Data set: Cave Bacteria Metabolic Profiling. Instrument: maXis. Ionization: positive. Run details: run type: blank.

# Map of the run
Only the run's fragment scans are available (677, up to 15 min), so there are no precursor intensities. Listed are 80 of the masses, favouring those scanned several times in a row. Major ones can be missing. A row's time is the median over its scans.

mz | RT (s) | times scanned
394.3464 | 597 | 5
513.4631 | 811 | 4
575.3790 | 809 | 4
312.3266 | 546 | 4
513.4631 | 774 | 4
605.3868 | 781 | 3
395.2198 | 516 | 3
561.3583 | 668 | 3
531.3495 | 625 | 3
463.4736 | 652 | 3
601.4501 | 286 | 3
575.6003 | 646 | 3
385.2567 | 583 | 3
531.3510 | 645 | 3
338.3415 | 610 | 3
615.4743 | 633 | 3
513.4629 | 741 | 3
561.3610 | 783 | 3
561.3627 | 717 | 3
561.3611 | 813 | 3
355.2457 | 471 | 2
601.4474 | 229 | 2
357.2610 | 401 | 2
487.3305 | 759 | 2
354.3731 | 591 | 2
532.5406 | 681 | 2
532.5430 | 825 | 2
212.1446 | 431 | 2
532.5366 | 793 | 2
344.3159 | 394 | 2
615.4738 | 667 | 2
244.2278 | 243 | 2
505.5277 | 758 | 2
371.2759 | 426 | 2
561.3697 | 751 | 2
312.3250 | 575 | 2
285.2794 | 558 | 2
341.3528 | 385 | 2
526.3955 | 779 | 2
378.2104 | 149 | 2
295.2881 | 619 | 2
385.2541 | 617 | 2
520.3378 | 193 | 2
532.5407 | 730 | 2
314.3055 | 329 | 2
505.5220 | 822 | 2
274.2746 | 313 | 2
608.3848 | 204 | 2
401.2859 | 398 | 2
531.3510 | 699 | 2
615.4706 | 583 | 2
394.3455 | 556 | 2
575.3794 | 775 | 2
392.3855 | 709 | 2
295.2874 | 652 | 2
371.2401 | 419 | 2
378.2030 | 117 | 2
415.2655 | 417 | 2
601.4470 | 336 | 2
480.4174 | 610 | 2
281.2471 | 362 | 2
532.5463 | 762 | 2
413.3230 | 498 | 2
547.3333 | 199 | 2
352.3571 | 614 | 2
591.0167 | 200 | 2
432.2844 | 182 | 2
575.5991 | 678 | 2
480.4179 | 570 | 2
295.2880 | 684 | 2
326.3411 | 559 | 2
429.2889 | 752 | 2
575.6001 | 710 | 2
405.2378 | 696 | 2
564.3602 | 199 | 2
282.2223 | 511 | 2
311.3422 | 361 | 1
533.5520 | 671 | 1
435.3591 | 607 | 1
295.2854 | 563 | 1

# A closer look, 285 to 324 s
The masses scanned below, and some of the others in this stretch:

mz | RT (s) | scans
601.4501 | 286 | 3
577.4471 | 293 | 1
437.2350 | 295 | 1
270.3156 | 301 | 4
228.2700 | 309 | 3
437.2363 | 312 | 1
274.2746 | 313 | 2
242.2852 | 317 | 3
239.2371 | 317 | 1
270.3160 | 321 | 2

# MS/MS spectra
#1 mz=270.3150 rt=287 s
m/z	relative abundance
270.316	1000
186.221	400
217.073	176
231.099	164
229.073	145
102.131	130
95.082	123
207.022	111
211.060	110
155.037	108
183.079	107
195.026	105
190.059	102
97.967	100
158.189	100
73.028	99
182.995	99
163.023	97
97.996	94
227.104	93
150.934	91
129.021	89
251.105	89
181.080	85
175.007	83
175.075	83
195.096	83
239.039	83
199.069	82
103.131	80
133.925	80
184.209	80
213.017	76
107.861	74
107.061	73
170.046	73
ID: Tentative composition C18H40N+.

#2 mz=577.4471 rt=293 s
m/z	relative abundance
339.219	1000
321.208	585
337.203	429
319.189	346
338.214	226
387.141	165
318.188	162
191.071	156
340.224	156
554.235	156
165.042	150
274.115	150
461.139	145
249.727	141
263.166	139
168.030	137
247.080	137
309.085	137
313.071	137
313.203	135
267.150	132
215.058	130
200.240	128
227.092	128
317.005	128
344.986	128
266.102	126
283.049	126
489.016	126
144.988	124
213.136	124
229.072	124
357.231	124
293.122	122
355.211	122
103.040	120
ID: Tentative composition C35H61O6+. Much of the strong signal is not assigned to this ion.

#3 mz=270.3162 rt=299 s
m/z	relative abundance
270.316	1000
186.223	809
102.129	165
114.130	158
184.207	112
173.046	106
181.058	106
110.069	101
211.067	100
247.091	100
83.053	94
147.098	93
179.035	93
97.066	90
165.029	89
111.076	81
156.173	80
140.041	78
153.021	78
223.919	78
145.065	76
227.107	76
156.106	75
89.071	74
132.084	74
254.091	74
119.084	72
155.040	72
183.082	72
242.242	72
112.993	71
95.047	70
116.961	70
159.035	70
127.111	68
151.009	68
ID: Tentative composition C18H40N+.

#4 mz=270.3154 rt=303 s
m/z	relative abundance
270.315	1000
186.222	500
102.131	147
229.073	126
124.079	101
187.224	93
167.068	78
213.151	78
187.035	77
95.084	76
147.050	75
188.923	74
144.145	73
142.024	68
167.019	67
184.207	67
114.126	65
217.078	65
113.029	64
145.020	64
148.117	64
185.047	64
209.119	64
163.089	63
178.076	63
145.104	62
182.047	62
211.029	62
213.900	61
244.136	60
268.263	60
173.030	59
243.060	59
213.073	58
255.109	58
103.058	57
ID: Tentative composition C18H40N+.

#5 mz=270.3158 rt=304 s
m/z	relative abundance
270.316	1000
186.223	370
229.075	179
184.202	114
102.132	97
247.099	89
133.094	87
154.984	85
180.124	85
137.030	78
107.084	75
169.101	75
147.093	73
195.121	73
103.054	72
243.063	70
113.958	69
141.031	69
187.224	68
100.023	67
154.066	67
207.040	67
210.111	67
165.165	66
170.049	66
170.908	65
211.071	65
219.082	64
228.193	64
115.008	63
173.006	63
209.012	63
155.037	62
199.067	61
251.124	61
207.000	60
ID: Tentative composition C18H40N+.

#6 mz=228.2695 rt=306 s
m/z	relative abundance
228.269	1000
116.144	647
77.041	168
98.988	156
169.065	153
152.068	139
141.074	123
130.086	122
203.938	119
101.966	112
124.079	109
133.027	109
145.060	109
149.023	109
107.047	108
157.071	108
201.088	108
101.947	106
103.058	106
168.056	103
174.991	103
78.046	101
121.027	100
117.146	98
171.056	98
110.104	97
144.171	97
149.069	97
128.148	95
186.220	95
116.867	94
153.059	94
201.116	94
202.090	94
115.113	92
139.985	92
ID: Fragments with one fitting formula: 116.144 C7H18N+. No formula scored well. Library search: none.

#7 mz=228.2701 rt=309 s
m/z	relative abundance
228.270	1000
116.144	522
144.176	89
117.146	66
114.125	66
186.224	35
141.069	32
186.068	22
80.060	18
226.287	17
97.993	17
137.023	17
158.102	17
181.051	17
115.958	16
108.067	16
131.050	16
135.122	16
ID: Tentative composition C15H34N+. Class: Organonitrogen compounds.

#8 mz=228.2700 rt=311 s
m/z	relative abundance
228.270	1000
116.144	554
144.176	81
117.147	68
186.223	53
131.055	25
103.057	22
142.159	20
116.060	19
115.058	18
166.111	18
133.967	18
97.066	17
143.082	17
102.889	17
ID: Fragments with one fitting formula: 144.176 C9H22N+, 116.144 C7H18N+. Tentative formulas, best first: C15H34N+, score 0.36. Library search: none.

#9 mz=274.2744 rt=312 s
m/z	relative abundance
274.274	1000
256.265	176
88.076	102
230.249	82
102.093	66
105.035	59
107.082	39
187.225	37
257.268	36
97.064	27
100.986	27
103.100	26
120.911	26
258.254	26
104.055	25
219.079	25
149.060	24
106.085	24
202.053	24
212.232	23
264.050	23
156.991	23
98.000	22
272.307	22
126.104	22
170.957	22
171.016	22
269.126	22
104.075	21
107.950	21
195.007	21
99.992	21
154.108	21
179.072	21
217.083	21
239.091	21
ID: Neutral losses: H2O to 256.265. Tentative composition C16H36NO2+.

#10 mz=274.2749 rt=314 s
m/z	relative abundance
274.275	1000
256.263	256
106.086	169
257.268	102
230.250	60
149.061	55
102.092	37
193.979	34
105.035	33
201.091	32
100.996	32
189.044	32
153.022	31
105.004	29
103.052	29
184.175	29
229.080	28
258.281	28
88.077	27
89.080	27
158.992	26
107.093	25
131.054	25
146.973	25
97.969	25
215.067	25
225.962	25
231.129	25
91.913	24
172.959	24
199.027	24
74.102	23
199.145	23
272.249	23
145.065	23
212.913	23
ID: Neutral losses: H2O to 256.263. Tentative composition C16H36NO2+.
Structure candidates, most likely first: Palmitic acid, CCCCCCCCCCCCCCCC(=O)O as [M+NH4]+, p=0.24; Lauryldiethanolamine, CCCCCCCCCCCCN(CCO)CCO as [M+H]+, p=0.09; not listed, p=0.67

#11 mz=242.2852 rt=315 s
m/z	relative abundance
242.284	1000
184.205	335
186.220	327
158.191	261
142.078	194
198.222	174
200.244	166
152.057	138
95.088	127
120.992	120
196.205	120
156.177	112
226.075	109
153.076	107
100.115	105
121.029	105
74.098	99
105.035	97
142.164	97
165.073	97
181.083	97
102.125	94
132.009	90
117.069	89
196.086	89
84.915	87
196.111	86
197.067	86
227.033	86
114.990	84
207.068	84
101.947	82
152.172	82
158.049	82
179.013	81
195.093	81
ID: Tentative composition C16H36N+.

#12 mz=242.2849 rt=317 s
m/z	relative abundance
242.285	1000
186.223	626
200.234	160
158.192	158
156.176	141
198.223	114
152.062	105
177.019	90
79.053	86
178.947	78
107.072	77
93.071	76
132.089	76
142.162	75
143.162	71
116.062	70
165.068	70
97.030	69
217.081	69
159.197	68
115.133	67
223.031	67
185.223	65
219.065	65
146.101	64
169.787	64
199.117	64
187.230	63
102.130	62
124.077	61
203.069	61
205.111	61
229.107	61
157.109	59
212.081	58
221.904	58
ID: Neutral losses: C4H8 to 186.223. Tentative composition C16H36N+.

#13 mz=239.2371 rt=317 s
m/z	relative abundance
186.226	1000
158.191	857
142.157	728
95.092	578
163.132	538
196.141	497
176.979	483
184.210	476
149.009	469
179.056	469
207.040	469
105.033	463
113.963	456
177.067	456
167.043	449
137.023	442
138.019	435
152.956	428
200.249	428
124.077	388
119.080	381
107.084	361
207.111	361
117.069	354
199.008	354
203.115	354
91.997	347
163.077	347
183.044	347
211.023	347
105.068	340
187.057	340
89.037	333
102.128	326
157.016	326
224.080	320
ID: No formula scored well. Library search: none.

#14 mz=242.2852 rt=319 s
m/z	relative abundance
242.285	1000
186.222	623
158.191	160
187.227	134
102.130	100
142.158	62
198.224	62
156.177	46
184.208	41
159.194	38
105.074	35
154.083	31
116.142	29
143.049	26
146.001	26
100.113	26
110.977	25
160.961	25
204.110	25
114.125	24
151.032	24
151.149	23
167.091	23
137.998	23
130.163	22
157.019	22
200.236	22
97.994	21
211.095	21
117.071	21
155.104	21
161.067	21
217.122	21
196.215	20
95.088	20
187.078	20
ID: Neutral losses: C4H8 to 186.222. Ion formula C16H36N+; adduct and structure open. Class: Organonitrogen compounds. This scan alone may not settle the call.
Structure candidates for C16H36N [M]+, most likely first: dibutyl-ethyl-hexylazanium, CCCCCC[N+](CC)(CCCC)CCCC, p=0.16; not listed, p=0.84

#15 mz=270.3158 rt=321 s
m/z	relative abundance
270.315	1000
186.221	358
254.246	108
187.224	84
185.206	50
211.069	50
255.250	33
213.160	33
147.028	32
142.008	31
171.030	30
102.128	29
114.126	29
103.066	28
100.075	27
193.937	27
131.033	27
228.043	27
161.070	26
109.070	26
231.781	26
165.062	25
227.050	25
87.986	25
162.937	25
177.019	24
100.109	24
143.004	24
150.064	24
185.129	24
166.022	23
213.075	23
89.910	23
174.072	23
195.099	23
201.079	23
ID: Tentative composition C18H40N+. Class: Organonitrogen compounds.

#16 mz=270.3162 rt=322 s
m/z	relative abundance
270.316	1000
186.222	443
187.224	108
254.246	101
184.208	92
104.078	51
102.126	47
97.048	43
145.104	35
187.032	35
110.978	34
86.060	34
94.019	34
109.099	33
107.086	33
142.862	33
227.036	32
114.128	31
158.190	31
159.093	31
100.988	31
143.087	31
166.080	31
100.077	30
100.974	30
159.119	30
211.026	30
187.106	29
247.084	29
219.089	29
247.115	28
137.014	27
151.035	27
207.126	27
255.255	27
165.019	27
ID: Tentative composition C18H40N+. Class: Organonitrogen compounds.

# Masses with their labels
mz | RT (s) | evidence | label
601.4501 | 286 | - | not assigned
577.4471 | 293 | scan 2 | tentatively C35H61O6+ (the spectrum may be mixed)
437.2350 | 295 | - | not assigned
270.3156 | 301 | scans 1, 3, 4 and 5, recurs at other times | tentatively C18H40N+ (perhaps background, or a peak's tail)
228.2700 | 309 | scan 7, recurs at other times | tentatively C15H34N+ (perhaps background, or a peak's tail)
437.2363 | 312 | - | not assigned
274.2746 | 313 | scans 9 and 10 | tentatively C16H36NO2+
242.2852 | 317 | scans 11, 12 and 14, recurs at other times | tentatively C16H36N+ (perhaps background, or a peak's tail)
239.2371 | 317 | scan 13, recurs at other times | not assigned (perhaps background, or a peak's tail)
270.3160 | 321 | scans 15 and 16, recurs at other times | tentatively C18H40N+ (perhaps background, or a peak's tail)